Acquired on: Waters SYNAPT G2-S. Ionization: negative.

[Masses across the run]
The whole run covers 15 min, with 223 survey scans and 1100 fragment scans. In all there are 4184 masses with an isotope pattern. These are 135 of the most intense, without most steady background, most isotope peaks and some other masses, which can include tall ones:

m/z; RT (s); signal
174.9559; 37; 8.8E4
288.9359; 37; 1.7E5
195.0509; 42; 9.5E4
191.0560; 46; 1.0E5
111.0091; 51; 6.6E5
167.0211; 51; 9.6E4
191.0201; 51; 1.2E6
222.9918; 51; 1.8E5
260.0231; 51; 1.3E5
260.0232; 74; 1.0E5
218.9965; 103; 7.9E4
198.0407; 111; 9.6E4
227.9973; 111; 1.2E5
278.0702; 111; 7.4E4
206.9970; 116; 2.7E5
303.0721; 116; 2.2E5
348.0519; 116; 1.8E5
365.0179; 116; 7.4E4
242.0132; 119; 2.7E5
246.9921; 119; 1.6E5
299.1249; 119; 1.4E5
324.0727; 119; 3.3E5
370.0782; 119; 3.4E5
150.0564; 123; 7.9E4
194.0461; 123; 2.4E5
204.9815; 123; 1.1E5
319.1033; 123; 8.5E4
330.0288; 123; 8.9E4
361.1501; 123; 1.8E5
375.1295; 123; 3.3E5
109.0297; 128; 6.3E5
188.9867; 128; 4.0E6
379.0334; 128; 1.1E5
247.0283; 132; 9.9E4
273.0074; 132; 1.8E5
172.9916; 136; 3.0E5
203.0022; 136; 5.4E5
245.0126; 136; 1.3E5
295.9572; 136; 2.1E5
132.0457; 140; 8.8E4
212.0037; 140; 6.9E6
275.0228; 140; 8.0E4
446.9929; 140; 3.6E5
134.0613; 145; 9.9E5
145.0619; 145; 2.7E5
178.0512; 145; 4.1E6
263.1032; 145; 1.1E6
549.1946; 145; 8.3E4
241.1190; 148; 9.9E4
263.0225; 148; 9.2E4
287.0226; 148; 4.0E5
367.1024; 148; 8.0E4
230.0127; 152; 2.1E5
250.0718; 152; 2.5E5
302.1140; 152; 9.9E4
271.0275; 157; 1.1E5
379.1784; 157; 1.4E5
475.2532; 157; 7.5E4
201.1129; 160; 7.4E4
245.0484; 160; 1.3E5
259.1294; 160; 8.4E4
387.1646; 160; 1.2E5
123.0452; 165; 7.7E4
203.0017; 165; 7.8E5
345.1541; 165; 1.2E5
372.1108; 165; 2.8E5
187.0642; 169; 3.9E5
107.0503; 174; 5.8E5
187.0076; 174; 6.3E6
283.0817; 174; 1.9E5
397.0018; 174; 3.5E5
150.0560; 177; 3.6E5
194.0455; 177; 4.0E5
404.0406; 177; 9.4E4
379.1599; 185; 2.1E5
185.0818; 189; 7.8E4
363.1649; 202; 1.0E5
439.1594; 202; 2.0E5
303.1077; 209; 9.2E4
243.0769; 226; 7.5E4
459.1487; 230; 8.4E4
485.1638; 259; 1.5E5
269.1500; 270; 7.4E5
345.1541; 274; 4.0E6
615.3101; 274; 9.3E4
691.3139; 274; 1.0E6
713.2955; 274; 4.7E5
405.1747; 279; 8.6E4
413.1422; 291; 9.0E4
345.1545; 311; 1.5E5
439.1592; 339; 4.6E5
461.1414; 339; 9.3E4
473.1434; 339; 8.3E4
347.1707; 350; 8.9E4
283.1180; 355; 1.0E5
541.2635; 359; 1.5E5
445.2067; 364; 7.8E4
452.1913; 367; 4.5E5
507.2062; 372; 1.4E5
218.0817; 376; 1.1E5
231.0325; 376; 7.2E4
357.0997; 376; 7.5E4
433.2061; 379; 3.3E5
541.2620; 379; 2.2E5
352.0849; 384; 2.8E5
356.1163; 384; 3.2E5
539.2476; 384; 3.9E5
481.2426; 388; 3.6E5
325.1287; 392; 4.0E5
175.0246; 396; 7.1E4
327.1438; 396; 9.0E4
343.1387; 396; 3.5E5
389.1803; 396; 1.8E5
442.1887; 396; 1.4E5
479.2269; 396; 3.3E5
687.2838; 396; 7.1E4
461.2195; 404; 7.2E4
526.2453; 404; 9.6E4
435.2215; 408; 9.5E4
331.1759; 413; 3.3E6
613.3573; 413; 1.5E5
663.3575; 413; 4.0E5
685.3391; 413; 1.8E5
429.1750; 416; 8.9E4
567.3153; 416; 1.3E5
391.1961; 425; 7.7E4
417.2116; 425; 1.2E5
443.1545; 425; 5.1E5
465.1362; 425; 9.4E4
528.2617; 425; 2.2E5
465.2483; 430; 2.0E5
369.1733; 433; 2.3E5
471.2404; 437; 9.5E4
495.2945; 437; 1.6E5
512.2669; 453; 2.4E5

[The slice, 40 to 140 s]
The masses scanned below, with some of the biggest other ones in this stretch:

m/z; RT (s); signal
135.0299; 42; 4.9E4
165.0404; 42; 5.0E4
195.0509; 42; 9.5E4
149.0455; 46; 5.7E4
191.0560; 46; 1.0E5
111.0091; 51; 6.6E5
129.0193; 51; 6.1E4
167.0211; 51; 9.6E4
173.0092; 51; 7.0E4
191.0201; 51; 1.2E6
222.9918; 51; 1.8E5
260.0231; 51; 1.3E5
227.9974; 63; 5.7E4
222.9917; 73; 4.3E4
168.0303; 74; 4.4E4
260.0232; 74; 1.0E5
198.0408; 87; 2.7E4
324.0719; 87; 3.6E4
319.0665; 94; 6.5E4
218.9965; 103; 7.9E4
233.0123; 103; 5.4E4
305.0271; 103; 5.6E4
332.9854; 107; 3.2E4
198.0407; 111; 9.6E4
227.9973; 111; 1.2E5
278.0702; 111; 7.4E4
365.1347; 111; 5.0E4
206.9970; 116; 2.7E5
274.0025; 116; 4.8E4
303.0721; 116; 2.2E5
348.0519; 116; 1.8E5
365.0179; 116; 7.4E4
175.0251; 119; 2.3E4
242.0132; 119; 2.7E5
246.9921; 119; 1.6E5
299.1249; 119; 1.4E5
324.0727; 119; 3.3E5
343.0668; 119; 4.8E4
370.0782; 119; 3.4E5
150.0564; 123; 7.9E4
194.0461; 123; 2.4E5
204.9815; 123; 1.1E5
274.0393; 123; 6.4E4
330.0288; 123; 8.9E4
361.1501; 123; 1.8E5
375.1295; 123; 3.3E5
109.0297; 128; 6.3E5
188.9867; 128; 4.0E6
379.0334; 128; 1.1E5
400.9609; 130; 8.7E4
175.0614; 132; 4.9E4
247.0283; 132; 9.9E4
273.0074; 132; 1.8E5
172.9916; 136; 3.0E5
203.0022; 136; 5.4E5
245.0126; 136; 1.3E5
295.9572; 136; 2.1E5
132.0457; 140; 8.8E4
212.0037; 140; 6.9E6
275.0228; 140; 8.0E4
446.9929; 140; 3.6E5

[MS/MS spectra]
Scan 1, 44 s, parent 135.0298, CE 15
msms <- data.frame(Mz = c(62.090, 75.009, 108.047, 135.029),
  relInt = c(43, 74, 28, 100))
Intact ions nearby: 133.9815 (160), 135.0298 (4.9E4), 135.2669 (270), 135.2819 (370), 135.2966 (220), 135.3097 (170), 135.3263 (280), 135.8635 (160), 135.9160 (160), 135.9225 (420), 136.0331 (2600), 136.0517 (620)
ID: The ion is C4H7O5-.
Peaks: 135.029 precursor | 75.009 C2H3O3- (C2H4O2 lost)

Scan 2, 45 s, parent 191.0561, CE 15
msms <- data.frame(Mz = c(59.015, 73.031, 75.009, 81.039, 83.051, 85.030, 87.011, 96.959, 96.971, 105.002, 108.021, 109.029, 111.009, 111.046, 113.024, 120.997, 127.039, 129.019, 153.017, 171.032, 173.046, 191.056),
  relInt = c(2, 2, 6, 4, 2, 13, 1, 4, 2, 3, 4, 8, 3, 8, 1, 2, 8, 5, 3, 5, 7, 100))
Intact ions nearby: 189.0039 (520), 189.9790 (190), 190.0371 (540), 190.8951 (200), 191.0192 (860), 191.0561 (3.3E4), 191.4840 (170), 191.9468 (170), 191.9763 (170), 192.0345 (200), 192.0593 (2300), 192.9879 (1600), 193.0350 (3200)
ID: [M-H]- of C7H12O6. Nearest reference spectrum Quinic acid, O=C(O)C1(O)CC(O)C(O)C(O)C1; the fit is partial, so an isomer is as likely. Class: Organic oxygen compounds / Organooxygen compounds.
Peaks: 191.056 precursor | 173.046 C7H9O5- (H2O lost) | 127.039 C6H7O3- (CH2O2 + H2O lost) | 113.024 C5H5O3- (C2H6O3 lost) | 111.046 C6H7O2- (CH4O4 lost) | 111.009 C5H3O3- | 109.029 C6H5O2- | 85.030 C4H5O2- (C3H6O4 lost) | 83.051 C5H7O- (C2H4O5 lost) | 59.015 C2H3O2- (C5H8O4 lost)

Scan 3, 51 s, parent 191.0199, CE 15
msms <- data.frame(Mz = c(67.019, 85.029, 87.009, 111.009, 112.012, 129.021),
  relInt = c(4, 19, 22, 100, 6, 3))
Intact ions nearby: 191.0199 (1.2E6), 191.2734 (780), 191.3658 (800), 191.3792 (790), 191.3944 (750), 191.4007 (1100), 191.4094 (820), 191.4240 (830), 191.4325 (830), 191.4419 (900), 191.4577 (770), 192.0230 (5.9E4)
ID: Putatively Citric acid (C6H8O7, [M-H]-): O=C(O)CC(O)(CC(=O)O)C(=O)O.
Peaks: 129.021 C5H5O4- (CH2O3 lost) | 111.009 C5H3O3- (CH4O4 lost) | 87.009 C3H3O3- (C3H4O4 lost) | 85.029 C4H5O2- (C2H2O5 lost)

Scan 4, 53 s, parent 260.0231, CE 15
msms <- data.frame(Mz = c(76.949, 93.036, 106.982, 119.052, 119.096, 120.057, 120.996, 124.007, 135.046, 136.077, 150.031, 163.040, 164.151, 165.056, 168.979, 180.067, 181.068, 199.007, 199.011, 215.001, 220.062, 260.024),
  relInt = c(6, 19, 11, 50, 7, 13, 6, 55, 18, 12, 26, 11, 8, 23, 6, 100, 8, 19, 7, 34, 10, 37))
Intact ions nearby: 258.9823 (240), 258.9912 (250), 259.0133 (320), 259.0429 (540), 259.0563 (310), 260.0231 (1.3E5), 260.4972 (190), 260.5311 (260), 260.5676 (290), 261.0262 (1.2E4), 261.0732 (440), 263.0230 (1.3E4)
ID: Likely formula C9H11NO6S ([M-H]-, ion C9H10NO6S-).
Peaks: 260.024 precursor | 215.001 C8H7O5S- (CH3NO lost) | 199.007 C8H7O4S- (CH3NO2 lost) | 180.067 C9H10NO3- (SO3 lost) | 165.056 C9H9O3- (HNO3S lost) | 163.040 C9H7O3- (H3NO3S lost) | 136.077 C8H10NO- (CO5S lost) | 135.046 C8H7O2- (CH3NO4S lost) | 124.007 C2H6NO3S- (C7H4O3 lost) | 120.996 C3H5O3S- (C6H5NO3 lost) | 119.052 C8H7O- (CH3NO5S lost) | 106.982 C2H3O3S- (C7H7NO3 lost) | 93.036 C6H5O- (C3H5NO5S lost)
Ranked candidates for C9H11NO6S [M-H]-: 37% tyrosine O-sulfate, NC(Cc1ccc(OS(=O)(=O)O)cc1)C(=O)O | 6% 2-amino-3-(2-sulfooxyphenyl)propanoic acid, NC(Cc1ccccc1OS(=O)(=O)O)C(=O)O | 57% other

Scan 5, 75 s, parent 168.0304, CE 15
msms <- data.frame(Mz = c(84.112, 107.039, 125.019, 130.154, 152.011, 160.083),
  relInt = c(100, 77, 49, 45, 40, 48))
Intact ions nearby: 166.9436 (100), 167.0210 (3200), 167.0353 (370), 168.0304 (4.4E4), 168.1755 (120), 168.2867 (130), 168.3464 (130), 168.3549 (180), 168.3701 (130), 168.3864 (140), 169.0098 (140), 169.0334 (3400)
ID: Ion formula probably C7H6NO4-. Some main peaks are unassigned, so the spectrum may be mixed.

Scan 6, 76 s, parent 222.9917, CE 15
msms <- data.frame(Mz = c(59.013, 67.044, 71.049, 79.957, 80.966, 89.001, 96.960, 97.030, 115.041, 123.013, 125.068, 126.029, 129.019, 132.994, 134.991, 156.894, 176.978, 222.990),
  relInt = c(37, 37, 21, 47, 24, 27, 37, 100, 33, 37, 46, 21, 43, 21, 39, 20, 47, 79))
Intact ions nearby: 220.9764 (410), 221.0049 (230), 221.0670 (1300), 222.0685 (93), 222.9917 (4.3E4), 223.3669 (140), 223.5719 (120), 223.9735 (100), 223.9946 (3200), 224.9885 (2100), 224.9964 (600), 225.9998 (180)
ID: Ion formula probably C6H7O7S-. This ion alone may not settle the call.
Peaks: 222.990 precursor | 129.019 C5H5O4- (CH2O3S lost) | 123.013 C3H7O3S- (C3O4 lost) | 115.041 C5H7O3- (CO4S lost) | 97.030 C5H5O2- (CH2O5S lost) | 96.960 HO4S- (C6H6O3 lost) | 80.966 HO3S- (C6H6O4 lost) | 71.049 C4H7O- (C2O6S lost) | 59.013 C2H3O2- (C4H4O5S lost)

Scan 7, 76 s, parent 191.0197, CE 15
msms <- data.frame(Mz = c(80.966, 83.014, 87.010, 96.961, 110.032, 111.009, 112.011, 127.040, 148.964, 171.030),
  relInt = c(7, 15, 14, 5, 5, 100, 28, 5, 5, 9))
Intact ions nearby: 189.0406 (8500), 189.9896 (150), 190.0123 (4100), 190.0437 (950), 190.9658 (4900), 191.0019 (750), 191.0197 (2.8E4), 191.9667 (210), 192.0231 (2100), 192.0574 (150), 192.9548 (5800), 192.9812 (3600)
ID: [M-H]- of C6H8O7; a weak lead is Citric acid, O=C(O)CC(O)(CC(=O)O)C(=O)O or something close to it.
Peaks: 111.009 C5H3O3- (CH4O4 lost) | 87.010 C3H3O3- (C3H4O4 lost) | 83.014 C4H3O2- (C2H4O5 lost)
Ranked candidates for C6H8O7 [M-H]-: 47% Citric acid, O=C(O)CC(O)(CC(=O)O)C(=O)O | 8% Glucaro-1,4-lactone, O=C1OC(C(O)C(=O)O)C(O)C1O | 6% 2-(dioxiran-3-ylmethyl)-2-hydroxybutanedioic acid, O=C(O)CC(O)(CC1OO1)C(=O)O | 39% other

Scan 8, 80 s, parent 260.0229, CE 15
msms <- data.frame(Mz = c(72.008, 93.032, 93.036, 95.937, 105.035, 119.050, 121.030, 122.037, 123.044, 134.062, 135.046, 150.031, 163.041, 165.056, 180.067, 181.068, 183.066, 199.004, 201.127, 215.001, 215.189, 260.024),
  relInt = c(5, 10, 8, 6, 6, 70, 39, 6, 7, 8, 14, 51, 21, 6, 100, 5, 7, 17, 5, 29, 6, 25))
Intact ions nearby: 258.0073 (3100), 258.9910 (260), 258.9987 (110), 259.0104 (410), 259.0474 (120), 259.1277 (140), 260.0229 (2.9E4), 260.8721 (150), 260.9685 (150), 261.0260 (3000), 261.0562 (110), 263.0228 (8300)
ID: Likely tyrosine O-sulfate, NC(Cc1ccc(OS(=O)(=O)O)cc1)C(=O)O (C9H11NO6S, [M-H]-). Class: Carboxylic acids and derivatives.
Peaks: 260.024 precursor | 215.001 C8H7O5S- (CH3NO lost) | 180.067 C9H10NO3- from *Oc1ccc(CC(N)C(=O)O)cc1 | 165.056 C9H9O3- (HNO3S lost) | 163.041 C9H7O3- (H3NO3S lost) | 135.046 C8H7O2- (CH3NO4S lost) | 134.062 C8H8NO- (CH2O5S lost) | 123.044 C7H7O2- (C2H3NO4S lost) | 121.030 C7H5O2- (C2H5NO4S lost) | 119.050 C8H7O- (CH3NO5S lost) | 105.035 C7H5O- (C2H5NO5S lost)
Ranked candidates for C9H11NO6S [M-H]-: 72% tyrosine O-sulfate, NC(Cc1ccc(OS(=O)(=O)O)cc1)C(=O)O | 28% other

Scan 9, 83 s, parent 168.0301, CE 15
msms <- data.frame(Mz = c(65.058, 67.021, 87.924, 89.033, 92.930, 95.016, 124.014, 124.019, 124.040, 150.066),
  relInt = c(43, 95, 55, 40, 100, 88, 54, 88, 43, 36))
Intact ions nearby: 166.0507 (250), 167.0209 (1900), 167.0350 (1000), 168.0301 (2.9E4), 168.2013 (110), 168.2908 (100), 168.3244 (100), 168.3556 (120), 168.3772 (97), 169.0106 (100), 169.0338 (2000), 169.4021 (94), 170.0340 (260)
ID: Likely formula C7H7NO4 ([M-H]-, ion C7H6NO4-). Some main peaks are unassigned, so the spectrum may be mixed.

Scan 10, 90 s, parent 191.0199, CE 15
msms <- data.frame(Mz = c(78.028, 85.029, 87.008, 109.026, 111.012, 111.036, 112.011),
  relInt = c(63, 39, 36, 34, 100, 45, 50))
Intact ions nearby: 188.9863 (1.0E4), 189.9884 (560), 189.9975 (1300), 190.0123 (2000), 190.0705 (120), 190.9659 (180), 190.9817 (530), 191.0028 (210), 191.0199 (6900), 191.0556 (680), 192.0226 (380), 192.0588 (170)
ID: [M-H]- of C6H8O7; best candidate, uncertain: Citric acid, O=C(O)CC(O)(CC(=O)O)C(=O)O. Some main peaks are unassigned, so the spectrum may be mixed.

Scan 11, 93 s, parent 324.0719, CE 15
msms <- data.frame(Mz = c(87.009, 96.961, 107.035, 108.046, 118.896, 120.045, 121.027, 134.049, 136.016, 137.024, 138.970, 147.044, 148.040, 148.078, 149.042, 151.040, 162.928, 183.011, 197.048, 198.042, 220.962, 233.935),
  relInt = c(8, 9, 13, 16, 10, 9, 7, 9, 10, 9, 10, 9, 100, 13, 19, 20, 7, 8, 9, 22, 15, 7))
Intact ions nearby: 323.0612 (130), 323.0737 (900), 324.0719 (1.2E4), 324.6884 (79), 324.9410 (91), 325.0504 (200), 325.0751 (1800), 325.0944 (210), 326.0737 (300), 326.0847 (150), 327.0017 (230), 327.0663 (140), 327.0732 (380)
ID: Ion formula probably C14H14NO8-.
Peaks: 198.042 C8H8NO5- (C6H6O3 lost) | 151.040 C8H7O3- (C6H7NO5 lost) | 148.078 C9H10NO- (C5H4O7 lost) | 148.040 C8H6NO2- (C6H8O6 lost) | 147.044 C9H7O2- (C5H7NO6 lost) | 137.024 C7H5O3- (C7H9NO5 lost) | 120.045 C7H6NO- | 108.046 C6H6NO- | 107.035 C3H7O4- | 87.009 C3H3O3-

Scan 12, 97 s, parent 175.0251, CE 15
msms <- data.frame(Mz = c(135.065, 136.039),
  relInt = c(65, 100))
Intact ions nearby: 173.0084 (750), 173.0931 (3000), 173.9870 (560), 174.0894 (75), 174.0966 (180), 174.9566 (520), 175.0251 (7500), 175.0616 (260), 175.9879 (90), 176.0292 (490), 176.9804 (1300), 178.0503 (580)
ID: The ion is C6H7O6-. A better scan would help confirm this. Some main peaks are unassigned, so the spectrum may be mixed.

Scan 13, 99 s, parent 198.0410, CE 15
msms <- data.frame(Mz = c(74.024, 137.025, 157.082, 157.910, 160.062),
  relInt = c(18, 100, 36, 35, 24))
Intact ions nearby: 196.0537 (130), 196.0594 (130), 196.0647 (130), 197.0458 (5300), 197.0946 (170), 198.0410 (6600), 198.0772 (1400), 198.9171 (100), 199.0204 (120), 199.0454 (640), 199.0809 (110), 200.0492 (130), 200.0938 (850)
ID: Appears at about the same time as scan 11, whose fragments include this mass, so it may be a piece broken off in the ion source. From this scan alone: Ion formula probably C8H8NO5-.
Peaks: 137.025 C7H5O3- (CH3NO2 lost) | 74.024 C2H4NO2- (C6H4O3 lost)
Ranked candidates for C8H9NO5 [M-H]-: 4% 2-aminooxy-2-(3,4-dihydroxyphenyl)acetic acid, NOC(C(=O)O)c1ccc(O)c(O)c1 | 4% 2-(2,3-dihydroxyphenyl)-N,2-dihydroxyacetamide, O=C(NO)C(O)c1cccc(O)c1O | 3% 5-(2-nitroethyl)benzene-1,2,4-triol, O=[N+]([O-])CCc1cc(O)c(O)cc1O | 89% other

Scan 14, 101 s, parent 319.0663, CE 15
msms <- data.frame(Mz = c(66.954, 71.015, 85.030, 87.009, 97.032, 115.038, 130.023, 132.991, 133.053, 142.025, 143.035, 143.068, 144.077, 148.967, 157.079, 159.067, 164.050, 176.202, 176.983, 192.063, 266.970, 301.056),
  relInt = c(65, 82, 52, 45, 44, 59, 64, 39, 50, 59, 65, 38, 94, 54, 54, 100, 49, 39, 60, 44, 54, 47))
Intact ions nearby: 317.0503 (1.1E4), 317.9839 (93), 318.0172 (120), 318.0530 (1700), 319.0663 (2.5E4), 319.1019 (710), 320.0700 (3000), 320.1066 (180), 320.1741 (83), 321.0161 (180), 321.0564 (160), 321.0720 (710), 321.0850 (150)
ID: Ion formula probably C12H15O10-. A better scan would help confirm this. Some main peaks are unassigned, so the spectrum may be mixed.

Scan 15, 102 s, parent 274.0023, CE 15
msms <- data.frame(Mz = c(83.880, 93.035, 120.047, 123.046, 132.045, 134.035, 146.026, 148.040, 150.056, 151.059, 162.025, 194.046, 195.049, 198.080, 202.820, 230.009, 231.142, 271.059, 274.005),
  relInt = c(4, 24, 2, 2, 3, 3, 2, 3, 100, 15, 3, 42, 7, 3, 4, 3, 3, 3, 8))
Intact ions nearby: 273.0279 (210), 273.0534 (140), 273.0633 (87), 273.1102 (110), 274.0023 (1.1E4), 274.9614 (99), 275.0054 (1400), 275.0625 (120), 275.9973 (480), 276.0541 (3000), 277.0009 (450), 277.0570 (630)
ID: The ion is C9H8NO7S-. Class: Carboxylic acids and derivatives.
Peaks: 274.005 precursor | 194.046 C9H8NO4- (SO3 lost) | 150.056 C8H8NO2- (CO5S lost) | 93.035 C6H5O- (C3H3NO6S lost)

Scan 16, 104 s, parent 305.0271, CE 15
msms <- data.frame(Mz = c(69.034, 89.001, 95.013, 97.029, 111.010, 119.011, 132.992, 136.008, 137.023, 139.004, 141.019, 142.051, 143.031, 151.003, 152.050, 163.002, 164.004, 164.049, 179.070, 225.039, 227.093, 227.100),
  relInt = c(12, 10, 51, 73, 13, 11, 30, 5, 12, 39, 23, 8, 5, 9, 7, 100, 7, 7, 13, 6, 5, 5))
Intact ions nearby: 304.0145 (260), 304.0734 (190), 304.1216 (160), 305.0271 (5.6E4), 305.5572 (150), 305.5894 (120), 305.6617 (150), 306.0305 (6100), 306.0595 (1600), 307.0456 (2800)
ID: Unassigned.

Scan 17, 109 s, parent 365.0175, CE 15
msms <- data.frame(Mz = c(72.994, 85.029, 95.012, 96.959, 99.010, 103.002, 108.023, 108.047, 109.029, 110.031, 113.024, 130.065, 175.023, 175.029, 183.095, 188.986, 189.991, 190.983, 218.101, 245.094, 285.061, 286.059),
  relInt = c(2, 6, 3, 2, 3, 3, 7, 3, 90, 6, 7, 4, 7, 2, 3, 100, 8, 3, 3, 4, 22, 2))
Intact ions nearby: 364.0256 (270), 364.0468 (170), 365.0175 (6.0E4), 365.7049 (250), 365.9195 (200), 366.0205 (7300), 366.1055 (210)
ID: Likely formula C12H14O11S ([M-H]-, ion C12H13O11S-). Class: Organooxygen compounds.
Peaks: 285.061 C12H13O8- (SO3 lost) | 188.986 C6H5O5S- (C6H8O6 lost) | 175.023 C10H7OS- (C2H6O10 lost) | 113.024 C5H5O3- | 109.029 C6H5O2- | 85.029 C4H5O2-
Ranked candidates for C12H14O11S [M-H]-: 16% O=C(O)C1OC(Oc2ccccc2OS(=O)(=O)O)C(O)C(O)C1O (in silico) | 84% other

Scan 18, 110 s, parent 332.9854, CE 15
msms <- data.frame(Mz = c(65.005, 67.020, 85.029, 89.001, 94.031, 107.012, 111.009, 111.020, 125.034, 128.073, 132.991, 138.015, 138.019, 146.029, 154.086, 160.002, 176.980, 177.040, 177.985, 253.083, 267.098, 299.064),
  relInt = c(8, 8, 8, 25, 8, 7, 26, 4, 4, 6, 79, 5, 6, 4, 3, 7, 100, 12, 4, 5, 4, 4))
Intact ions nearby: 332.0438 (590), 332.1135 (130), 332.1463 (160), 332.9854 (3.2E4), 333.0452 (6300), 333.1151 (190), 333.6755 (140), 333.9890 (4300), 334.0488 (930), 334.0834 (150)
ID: No confident match or formula.

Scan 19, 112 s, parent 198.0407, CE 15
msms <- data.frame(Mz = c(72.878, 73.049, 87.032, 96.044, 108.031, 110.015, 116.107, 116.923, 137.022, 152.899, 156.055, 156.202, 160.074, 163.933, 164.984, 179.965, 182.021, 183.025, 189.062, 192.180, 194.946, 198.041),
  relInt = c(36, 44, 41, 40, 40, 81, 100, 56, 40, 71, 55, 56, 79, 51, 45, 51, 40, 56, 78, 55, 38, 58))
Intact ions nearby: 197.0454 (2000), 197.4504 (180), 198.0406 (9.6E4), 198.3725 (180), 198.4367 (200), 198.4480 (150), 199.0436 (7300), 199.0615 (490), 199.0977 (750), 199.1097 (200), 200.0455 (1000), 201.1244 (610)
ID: Not annotated.

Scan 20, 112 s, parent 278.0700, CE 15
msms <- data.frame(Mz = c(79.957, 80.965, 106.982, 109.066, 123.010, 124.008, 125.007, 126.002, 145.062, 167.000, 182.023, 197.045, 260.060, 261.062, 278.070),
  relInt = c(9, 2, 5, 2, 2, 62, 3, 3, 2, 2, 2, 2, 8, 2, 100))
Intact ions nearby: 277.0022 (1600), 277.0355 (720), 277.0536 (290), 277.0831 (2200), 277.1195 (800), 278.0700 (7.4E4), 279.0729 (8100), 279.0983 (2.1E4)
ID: Likely formula C10H17NO6S ([M-H]-, ion C10H16NO6S-).
Peaks: 278.070 precursor | 260.060 C10H14NO5S- (H2O lost) | 126.002 C5H4NOS- (C5H12O5 lost) | 125.007 C6H5OS- (C4H11NO5 lost) | 124.008 C2H6NO3S- (C8H10O3 lost) | 106.982 C2H3O3S- (C8H13NO3 lost)

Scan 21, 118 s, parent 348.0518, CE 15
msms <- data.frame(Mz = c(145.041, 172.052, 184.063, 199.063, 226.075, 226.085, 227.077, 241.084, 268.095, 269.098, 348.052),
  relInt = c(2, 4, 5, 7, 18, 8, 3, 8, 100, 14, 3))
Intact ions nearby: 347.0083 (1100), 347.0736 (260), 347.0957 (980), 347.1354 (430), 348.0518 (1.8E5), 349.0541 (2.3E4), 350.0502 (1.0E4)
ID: Likely formula C12H11N7O4S ([M-H]-, ion C12H10N7O4S-).
Peaks: 348.052 precursor | 268.095 C12H10N7O- (SO3 lost) | 241.084 C11H9N6O- (CHNO3S lost) | 226.085 C10H8N7- (C2H2O4S lost) | 226.075 C11H8N5O- (CH2N2O3S lost) | 199.063 C10H7N4O- (C2H3N3O3S lost)
Ranked candidates for C12H11N7O4S [M-H]-: 46% Hydroxytriamterene sulfate, Nc1nc(N)c2nc(-c3ccc(OS(=O)(=O)O)cc3)c(N)nc2n1 | 7% Nc1nc(N)c2nc(-c3cccc(OS(=O)(=O)O)c3)c(N)nc2n1 (in silico) | 47% other

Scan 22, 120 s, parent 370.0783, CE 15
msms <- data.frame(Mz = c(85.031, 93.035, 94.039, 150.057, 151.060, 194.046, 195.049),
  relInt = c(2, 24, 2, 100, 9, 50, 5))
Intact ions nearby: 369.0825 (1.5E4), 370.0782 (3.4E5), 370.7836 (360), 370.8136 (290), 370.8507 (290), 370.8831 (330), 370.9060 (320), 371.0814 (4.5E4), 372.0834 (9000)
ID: The ion is C15H16NO10-. Class: Carboxylic acids and derivatives.
Peaks: 194.046 C9H8NO4- (C6H8O6 lost) | 150.057 C8H8NO2- | 93.035 C6H5O-

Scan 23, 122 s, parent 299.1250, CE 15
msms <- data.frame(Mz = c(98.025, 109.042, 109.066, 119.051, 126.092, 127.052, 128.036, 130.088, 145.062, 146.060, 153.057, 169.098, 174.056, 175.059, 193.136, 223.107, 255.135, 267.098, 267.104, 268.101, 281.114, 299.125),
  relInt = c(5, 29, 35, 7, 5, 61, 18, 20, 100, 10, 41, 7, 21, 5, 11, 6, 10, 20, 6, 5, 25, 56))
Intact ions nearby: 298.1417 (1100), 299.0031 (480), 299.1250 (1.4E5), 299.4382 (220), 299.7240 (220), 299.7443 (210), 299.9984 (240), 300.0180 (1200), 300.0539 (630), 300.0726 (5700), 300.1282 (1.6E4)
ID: Likely formula C13H20N2O6 ([M-H]-, ion C13H19N2O6-). Class: Carboxylic acids and derivatives.
Peaks: 299.125 precursor | 281.114 C13H17N2O5- (H2O lost) | 267.098 C12H15N2O5- (CH4O lost) | 255.135 C12H19N2O4- (CO2 lost) | 193.136 C11H17N2O- (C2H2O5 lost) | 174.056 C10H8NO2- | 169.098 C8H13N2O2- (C5H6O4 lost) | 153.057 C8H9O3- (C5H10N2O3 lost) | 145.062 C5H9N2O3- (C8H10O3 lost) | 130.088 C6H12NO2- (C7H7NO4 lost) | 128.036 C5H6NO3- (C8H13NO3 lost) | 127.052 C5H7N2O2- (C8H12O4 lost) | 126.092 C7H12NO- (C6H7NO5 lost) | 119.051 C8H7O- (C5H12N2O5 lost) | 109.066 C7H9O- (C6H10N2O5 lost) | 109.042 C5H5N2O- (C8H14O5 lost) | 98.025 C4H4NO2-

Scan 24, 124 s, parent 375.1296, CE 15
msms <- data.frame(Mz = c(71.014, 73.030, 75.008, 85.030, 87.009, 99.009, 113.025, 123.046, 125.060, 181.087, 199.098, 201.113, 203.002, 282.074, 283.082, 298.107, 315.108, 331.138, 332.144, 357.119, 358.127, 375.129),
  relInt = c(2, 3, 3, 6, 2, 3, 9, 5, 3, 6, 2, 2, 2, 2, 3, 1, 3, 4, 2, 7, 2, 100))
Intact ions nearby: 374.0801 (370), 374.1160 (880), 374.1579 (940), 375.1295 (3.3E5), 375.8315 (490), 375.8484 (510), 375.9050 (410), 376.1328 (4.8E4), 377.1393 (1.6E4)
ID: The ion is C16H23O10-.
Peaks: 375.129 precursor | 357.119 C16H21O9- (H2O lost) | 331.138 C15H23O8- (CO2 lost) | 315.108 C14H19O8- (C2H4O2 lost) | 283.082 C13H15O7- (C3H8O3 lost) | 201.113 C10H17O4- (C6H6O6 lost) | 199.098 C10H15O4- (C6H8O6 lost) | 181.087 C10H13O3- (C6H10O7 lost) | 125.060 C7H9O2- | 123.046 C7H7O2- | 113.025 C5H5O3- | 99.009 C4H3O3- | 87.009 C3H3O3- | 85.030 C4H5O2- | 75.008 C2H3O3- | 73.030 C3H5O2- | 71.014 C3H3O2-

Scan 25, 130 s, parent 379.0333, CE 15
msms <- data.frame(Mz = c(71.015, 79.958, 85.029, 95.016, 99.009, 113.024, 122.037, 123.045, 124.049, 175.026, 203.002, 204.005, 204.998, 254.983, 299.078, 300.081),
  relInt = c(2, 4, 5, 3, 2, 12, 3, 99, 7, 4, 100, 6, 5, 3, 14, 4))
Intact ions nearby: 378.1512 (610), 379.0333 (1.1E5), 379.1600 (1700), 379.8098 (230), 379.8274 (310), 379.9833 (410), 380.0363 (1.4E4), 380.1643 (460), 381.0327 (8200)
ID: Likely formula C13H16O11S ([M-H]-, ion C13H15O11S-). Class: Organooxygen compounds.
Peaks: 299.078 C13H15O8- (SO3 lost) | 203.002 C7H7O5S- (C6H8O6 lost) | 175.026 C6H7O6- | 123.045 C7H7O2- | 113.024 C5H5O3- | 85.029 C4H5O2-

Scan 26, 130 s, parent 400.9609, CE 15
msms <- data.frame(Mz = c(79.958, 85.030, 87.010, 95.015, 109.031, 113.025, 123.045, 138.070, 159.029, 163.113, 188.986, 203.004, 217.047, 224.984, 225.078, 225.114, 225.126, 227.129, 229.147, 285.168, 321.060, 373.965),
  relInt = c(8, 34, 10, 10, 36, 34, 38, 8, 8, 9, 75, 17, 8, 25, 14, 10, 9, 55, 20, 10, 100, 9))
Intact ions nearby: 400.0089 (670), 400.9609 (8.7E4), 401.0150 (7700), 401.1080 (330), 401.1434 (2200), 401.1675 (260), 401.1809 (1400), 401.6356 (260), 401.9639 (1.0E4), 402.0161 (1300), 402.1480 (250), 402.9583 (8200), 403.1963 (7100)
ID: Not annotated.

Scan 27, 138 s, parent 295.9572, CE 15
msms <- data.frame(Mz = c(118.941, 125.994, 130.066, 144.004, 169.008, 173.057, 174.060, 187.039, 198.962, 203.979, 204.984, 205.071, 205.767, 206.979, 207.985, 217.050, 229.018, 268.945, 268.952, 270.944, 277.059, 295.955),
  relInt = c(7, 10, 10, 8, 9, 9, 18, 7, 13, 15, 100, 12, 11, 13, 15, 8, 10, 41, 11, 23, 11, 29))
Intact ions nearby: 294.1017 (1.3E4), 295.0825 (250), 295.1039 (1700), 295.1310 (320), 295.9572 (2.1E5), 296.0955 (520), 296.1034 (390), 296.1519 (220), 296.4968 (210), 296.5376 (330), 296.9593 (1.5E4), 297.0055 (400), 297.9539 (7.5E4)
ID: [M-H]- of C7H8ClN3O4S2; best candidate, uncertain: Hydrochlorothiazide, NS(=O)(=O)c1cc2c(cc1Cl)NCNS2(=O)=O. Class: Benzothiazines.
Peaks: 295.955 precursor | 268.945 C6H6ClN2O4S2- (HCN lost) | 206.979 C6H7O4S2- (CClN3 lost) | 204.984 C6H6ClN2O2S- (CHNO2S lost) | 203.979 C6H6NO3S2- (CHClN2O lost) | 169.008 C6H5N2O2S- (CH2ClNO2S lost) | 144.004 C3H2N3O4- (C4H5ClS2 lost) | 125.994 C3N3O3- (C4H7ClOS2 lost)
Ranked candidates for C7H8ClN3O4S2 [M-H]-: 62% Hydrochlorothiazide, NS(=O)(=O)c1cc2c(cc1Cl)NCNS2(=O)=O | 38% other

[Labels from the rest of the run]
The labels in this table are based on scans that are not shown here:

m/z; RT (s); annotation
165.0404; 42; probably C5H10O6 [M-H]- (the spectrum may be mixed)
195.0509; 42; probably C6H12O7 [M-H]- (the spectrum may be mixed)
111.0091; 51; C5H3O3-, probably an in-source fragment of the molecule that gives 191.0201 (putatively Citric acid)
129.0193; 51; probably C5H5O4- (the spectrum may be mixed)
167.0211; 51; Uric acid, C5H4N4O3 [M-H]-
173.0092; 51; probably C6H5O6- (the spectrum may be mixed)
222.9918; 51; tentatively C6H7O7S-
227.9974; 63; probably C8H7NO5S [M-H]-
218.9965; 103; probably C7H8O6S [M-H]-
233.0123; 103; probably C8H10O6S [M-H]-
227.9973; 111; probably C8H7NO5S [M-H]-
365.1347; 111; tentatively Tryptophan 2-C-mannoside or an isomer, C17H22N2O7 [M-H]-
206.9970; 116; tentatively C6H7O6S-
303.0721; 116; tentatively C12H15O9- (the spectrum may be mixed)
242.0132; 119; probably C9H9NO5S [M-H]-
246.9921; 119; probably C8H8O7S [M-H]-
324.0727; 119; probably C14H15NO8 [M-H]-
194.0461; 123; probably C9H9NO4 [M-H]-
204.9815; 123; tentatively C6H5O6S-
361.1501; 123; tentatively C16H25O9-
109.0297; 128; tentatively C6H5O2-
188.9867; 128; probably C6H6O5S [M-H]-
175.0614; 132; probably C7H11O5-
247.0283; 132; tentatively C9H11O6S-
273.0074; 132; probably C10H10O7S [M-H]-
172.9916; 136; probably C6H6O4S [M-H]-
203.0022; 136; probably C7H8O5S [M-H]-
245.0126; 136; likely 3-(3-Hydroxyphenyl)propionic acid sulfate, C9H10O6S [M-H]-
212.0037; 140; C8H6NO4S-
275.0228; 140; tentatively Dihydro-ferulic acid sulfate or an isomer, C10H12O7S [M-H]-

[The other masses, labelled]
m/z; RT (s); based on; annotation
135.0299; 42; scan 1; C4H7O5-
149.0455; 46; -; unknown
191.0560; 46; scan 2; tentatively Quinic acid or an isomer, C7H12O6 [M-H]-
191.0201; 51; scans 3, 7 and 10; putatively Citric acid, C6H8O7 [M-H]-
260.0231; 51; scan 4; probably C9H11NO6S [M-H]-
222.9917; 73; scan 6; tentatively C6H7O7S-
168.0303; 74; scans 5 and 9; probably C7H7NO4 [M-H]- (the spectrum may be mixed)
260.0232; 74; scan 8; likely tyrosine O-sulfate, C9H11NO6S [M-H]-
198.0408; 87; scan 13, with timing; C8H8NO5-, probably an in-source fragment of the molecule that gives 324.0719 (tentatively C14H14NO8-)
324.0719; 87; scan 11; tentatively C14H14NO8-
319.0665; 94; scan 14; tentatively C12H15O10- (the spectrum may be mixed)
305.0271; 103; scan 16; unknown
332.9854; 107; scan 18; unknown
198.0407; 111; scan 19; unknown
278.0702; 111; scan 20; probably C10H17NO6S [M-H]-
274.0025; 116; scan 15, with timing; probably [M+HCOO]- of the molecule that gives 227.9973 (C8H7NO5S)
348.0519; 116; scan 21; probably C12H11N7O4S [M-H]-
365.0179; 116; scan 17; probably C12H14O11S [M-H]-
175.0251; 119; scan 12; probably C6H7O6- (the spectrum may be mixed)
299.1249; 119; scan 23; probably C13H20N2O6 [M-H]-
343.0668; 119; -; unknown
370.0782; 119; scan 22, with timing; probably [M+HCOO]- of the molecule that gives 324.0727 (C14H15NO8)
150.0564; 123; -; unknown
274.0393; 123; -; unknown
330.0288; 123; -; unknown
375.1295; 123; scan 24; C16H23O10-
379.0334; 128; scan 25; probably C13H16O11S [M-H]-
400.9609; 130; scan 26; unknown
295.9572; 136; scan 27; tentatively Hydrochlorothiazide, C7H8ClN3O4S2 [M-H]-
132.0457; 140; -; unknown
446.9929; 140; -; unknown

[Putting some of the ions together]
- At 51 s, 2 masses probably come from one molecule, putatively Citric acid (C6H8O7): 191.0201 [M-H]- and 111.0091 fragment.
- At 111 s, 2 masses probably come from one molecule, C8H7NO5S: 227.9973 [M-H]- and 274.0025 [M+HCOO]-.
- At 119 s, 2 masses probably come from one molecule, C14H15NO8: 324.0727 [M-H]- and 370.0782 [M+HCOO]-.